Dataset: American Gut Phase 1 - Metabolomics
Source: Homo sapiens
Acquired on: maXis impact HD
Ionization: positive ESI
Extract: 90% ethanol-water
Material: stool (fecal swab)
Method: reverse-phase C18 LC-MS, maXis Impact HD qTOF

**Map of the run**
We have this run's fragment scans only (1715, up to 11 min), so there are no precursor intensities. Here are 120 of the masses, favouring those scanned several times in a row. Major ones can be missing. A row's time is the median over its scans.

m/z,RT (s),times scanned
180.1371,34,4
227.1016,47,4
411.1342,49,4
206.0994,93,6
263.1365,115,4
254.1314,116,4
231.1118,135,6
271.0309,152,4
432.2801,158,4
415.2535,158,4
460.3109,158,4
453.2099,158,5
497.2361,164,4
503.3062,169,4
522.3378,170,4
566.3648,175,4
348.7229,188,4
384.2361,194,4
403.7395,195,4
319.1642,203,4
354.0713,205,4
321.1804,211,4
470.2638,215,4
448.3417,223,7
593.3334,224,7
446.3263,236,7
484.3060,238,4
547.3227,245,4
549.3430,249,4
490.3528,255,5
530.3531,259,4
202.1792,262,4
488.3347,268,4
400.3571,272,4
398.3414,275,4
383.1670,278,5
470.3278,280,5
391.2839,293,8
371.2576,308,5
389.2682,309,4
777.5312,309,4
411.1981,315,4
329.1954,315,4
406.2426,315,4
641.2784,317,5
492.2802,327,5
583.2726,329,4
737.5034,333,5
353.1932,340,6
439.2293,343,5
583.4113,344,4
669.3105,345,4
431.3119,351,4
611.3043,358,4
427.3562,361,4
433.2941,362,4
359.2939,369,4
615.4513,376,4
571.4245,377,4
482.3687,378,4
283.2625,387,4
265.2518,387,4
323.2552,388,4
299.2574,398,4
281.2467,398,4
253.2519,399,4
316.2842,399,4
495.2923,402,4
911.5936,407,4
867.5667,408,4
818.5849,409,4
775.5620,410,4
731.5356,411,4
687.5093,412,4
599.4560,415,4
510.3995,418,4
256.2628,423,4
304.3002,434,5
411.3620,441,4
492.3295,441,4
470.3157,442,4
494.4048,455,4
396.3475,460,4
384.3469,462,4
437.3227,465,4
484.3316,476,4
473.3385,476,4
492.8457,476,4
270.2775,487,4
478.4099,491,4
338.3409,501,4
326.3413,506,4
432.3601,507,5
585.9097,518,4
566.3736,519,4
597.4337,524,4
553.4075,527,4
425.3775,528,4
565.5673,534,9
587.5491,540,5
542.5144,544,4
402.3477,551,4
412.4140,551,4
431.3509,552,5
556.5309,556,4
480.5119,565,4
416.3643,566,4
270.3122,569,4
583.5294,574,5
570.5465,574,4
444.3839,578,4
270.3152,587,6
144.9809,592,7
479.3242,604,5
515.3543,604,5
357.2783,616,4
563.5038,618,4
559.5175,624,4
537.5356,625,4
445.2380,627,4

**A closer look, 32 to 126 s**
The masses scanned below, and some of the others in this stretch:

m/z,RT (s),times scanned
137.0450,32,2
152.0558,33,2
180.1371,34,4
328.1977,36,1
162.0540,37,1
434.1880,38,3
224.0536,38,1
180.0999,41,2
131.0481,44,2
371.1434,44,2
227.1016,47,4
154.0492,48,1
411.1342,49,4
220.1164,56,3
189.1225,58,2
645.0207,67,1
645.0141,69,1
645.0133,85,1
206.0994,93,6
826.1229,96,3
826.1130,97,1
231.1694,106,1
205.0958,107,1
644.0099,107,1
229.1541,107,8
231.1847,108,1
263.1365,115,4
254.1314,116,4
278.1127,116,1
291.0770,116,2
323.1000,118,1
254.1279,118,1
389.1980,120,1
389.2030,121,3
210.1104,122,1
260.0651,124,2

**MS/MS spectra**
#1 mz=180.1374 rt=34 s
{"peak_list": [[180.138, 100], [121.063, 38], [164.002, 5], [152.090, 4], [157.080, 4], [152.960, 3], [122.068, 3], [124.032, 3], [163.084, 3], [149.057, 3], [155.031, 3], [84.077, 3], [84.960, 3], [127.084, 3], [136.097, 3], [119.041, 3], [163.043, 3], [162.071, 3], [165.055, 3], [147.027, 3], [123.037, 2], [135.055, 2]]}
Composition C11H18NO+; not identified further. This scan alone may not settle the call. Confidence 0.91.
Assigned peaks: 180.138 = precursor; 121.063 = C8H9O+

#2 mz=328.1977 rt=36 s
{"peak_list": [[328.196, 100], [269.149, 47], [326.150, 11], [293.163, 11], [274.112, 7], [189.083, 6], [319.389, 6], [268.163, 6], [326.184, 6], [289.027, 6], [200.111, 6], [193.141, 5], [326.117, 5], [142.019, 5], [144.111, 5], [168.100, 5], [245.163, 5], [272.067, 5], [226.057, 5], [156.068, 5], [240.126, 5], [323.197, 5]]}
Low-mass fragments fit 144.111 C6H14N3O+.

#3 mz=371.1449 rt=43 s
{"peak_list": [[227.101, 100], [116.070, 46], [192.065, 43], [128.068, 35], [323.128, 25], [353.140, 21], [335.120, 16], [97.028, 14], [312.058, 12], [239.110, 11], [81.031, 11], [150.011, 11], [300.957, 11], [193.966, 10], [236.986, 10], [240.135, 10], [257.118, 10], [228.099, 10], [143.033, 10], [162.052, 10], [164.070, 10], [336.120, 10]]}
Neutral losses: 2 H2O to 335.120. Low-mass fragments fit 116.070 C5H10NO2+.

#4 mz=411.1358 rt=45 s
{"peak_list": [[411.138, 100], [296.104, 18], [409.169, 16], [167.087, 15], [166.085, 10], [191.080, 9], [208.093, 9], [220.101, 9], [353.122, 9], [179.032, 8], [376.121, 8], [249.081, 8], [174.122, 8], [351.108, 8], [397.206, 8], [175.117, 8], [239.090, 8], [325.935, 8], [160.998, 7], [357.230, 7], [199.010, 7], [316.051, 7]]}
Neutral losses: C6H10O5 to 249.081. Low-mass fragments fit 174.122 C7H16N3O2+.

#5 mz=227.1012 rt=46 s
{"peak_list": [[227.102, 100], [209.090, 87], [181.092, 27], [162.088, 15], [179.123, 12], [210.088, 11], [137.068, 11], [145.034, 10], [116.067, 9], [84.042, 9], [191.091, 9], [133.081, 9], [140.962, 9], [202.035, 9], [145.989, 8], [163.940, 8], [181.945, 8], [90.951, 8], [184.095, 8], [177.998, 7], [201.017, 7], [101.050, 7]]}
Composition C10H15N2O4+; not identified further. This scan alone may not settle the call.

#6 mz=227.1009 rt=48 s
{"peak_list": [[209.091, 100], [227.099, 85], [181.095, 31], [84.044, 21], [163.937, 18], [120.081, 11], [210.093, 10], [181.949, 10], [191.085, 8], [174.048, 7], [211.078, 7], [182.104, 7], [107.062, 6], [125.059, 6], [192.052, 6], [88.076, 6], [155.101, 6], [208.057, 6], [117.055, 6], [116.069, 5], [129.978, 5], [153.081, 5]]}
Neutral losses: CH2O2 to 181.095. Low-mass fragments fit 117.055 C5H9O3+, 116.069 C5H10NO2+, 84.044 C4H6NO+. Often a marker: 84.044 (glutamate or glutamine fragment); isomers are possible.

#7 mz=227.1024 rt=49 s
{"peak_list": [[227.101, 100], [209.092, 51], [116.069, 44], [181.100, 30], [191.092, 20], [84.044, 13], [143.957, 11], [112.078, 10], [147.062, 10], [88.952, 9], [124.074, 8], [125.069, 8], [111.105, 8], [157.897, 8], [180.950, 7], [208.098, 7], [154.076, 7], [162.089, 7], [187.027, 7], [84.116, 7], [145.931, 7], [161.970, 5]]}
Likely formula C10H14N2O4 ([M+H]+, ion C10H15N2O4+).

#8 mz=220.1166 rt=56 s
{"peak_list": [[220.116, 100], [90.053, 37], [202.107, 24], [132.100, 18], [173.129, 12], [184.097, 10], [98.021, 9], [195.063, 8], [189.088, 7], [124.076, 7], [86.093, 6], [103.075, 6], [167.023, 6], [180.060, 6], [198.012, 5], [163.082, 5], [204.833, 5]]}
Best ion formula, uncertain: C9H18NO5+. Confidence 0.76.
Ranked candidates for C9H17NO5 [M+H]+: pantothenic acid, CC(C)(CO)C(O)C(=O)NCCC(=O)O, p=39%; other, p=61%
Assigned peaks: 220.116 = precursor; 202.107 = C9H16NO4+; 132.100 = C6H14NO2+; 103.075 = C5H11O2+; 90.053 = C3H8NO2+

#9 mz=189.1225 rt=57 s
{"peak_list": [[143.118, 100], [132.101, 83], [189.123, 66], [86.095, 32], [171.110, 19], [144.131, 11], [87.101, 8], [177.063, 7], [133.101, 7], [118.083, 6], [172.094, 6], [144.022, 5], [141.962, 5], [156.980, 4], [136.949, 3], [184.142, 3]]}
Composition C8H17N2O3+; not identified further. This scan alone may not settle the call.

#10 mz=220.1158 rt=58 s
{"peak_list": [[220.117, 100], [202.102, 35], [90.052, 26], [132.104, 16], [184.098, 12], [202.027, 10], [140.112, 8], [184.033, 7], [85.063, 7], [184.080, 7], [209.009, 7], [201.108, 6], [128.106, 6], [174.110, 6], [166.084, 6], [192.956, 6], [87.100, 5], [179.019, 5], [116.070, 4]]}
Neutral losses: CH2O2 to 174.110, 3 H2O to 166.084. Low-mass fragments fit 116.070 C5H10NO2+.

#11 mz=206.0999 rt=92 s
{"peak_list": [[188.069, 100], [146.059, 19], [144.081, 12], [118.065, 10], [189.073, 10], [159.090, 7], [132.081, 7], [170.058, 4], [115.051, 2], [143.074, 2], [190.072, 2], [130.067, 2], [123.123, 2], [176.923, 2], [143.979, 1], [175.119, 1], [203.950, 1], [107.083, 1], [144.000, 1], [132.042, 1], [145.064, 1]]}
Low-mass fragments fit 118.065 C8H8N+.

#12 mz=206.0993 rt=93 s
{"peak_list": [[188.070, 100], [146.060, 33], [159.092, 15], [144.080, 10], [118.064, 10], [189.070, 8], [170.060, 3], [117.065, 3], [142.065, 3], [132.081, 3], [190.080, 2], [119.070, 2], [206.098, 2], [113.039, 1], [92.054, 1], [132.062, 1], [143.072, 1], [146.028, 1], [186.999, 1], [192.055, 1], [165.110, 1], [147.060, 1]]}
Low-mass fragments fit 144.080 C10H10N+, 118.064 C8H8N+.

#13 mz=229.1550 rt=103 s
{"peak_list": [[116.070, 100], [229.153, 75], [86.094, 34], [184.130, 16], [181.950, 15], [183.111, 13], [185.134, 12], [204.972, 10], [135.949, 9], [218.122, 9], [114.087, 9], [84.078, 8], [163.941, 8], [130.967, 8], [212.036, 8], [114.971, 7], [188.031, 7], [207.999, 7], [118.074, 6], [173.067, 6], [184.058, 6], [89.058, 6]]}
Likely formula C11H20N2O3 ([M+H]+, ion C11H21N2O3+). Confidence 0.84. Likely class: Carboxylic acids and derivatives.
Ranked candidates for C11H20N2O3 [M+H]+: H-Ile-Pro-OH, CCC(C)C(N)C(=O)N1CCCC1C(=O)O, p=17%; other, p=83%
Assigned peaks: 229.153 = precursor; 183.111 = C9H15N2O2+; 116.070 = C5H10NO2+

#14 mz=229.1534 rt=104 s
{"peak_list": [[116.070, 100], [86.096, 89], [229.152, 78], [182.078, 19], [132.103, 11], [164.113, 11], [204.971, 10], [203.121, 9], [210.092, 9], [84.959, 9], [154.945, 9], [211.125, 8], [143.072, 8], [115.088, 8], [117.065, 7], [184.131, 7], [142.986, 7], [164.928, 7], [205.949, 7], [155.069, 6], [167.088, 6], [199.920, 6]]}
Likely formula C11H20N2O3 ([M+H]+, ion C11H21N2O3+). Confidence 0.85. Likely class: Carboxylic acids and derivatives. This scan alone may not settle the call.
Ranked candidates for C11H20N2O3 [M+H]+: Leucylproline, CC(C)CC(N)C(=O)N1CCCC1C(=O)O, p=15%; H-Ile-Pro-OH, CCC(C)C(N)C(=O)N1CCCC1C(=O)O, p=4%; other, p=81%
Assigned peaks: 229.152 = precursor; 184.131 = C10H18NO2+; 155.069 = C8H11O3+; 117.065 = C4H9N2O2+; 116.070 = C5H10NO2+; 86.096 = C5H12N+

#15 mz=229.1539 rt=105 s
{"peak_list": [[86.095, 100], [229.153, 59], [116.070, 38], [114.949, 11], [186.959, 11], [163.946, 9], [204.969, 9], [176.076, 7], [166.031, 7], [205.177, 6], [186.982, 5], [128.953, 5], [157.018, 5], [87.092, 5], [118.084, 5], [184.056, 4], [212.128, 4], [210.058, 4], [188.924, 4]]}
Best ion formula, uncertain: C11H21N2O3+. Confidence 0.61. Likely class: Carboxylic acids and derivatives.
Ranked candidates for C11H20N2O3 [M+H]+: Leucylproline, CC(C)CC(N)C(=O)N1CCCC1C(=O)O, p=25%; H-Ile-Pro-OH, CCC(C)C(N)C(=O)N1CCCC1C(=O)O, p=6%; other, p=69%
Assigned peaks: 229.153 = precursor; 212.128 = C11H18NO3+; 116.070 = C5H10NO2+; 86.095 = C5H12N+

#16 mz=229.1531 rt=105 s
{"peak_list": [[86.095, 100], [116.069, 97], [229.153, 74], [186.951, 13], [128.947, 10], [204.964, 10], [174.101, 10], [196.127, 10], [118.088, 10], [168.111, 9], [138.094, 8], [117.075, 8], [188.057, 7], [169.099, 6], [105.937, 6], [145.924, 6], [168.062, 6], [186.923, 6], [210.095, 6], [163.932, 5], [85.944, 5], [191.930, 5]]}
Likely formula C11H20N2O3 ([M+H]+, ion C11H21N2O3+). Confidence 0.90. Likely class: Carboxylic acids and derivatives. This scan alone may not settle the call.
Ranked candidates for C11H20N2O3 [M+H]+: H-Ile-Pro-OH, CCC(C)C(N)C(=O)N1CCCC1C(=O)O, p=11%; Leucylproline, CC(C)CC(N)C(=O)N1CCCC1C(=O)O, p=10%; other, p=79%
Assigned peaks: 229.153 = precursor; 116.069 = C5H10NO2+; 86.095 = C5H12N+

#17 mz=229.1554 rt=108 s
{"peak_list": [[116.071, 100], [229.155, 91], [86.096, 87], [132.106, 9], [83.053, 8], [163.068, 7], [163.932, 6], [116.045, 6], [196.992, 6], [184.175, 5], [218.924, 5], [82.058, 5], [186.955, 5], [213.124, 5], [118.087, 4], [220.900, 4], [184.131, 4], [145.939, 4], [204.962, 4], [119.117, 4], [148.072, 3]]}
Likely formula C11H20N2O3 ([M+H]+, ion C11H21N2O3+). This scan alone may not settle the call. Confidence 0.93.
Ranked candidates for C11H20N2O3 [M+H]+: H-Ile-Pro-OH, CCC(C)C(N)C(=O)N1CCCC1C(=O)O, p=17%; Leucylproline, CC(C)CC(N)C(=O)N1CCCC1C(=O)O, p=13%; other, p=70%
Assigned peaks: 229.155 = precursor; 184.131 = C10H18NO2+; 116.071 = C5H10NO2+; 86.096 = C5H12N+

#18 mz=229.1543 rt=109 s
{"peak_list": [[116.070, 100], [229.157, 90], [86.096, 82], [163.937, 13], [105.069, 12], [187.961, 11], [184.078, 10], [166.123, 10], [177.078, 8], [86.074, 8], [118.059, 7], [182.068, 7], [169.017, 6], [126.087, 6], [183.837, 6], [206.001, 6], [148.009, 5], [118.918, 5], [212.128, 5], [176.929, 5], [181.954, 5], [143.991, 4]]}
Ranked ion formulas (unconfirmed): C11H21N2O3+ 0.27. Low-mass fragments fit 116.070 C5H10NO2+, 105.069 C8H9+, 86.096 C5H12N+. Often a marker: 86.096 (leucine or isoleucine immonium); isomers are possible.

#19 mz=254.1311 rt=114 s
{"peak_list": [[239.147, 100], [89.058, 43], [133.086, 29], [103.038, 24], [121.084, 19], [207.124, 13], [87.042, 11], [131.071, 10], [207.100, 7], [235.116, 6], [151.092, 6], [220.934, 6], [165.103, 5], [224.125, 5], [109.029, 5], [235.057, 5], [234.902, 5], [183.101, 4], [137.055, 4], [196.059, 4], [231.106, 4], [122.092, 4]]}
Low-mass fragments fit 121.084 C5H13O3+.

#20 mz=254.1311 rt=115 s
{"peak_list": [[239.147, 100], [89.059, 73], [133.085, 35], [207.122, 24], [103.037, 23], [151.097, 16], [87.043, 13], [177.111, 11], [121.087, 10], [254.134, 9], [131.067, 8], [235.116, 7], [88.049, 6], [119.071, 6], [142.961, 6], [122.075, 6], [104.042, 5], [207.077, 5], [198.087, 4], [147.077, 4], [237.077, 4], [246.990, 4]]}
Unassigned.

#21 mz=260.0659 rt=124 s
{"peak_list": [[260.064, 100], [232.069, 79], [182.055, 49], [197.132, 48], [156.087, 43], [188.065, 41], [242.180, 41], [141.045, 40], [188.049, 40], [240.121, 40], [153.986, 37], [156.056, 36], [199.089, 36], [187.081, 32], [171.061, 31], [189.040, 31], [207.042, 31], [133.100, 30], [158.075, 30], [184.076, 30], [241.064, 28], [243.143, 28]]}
Neutral losses: CO to 232.069.

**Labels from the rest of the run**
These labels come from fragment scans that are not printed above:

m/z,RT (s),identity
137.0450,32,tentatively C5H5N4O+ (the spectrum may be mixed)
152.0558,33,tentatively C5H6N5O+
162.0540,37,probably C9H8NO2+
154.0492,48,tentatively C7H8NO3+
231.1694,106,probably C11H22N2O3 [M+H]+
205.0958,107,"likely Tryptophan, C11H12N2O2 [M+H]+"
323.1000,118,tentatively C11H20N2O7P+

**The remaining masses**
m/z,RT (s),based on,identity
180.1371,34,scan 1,probably C11H18NO+
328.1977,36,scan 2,unlabelled
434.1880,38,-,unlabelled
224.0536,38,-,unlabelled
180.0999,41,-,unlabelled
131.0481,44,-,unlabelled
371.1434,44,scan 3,unlabelled
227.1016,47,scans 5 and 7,probably C10H14N2O4 [M+H]+
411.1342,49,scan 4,unlabelled
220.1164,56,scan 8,tentatively C9H18NO5+
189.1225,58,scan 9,probably C8H17N2O3+
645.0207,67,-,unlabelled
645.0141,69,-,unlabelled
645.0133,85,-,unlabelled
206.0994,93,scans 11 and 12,unlabelled
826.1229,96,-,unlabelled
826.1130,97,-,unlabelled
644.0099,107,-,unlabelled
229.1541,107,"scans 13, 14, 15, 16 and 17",probably C11H20N2O3 [M+H]+
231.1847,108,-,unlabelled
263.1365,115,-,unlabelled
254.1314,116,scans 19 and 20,unlabelled
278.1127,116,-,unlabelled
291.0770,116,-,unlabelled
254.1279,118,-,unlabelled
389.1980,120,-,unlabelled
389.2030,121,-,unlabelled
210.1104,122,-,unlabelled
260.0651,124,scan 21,unlabelled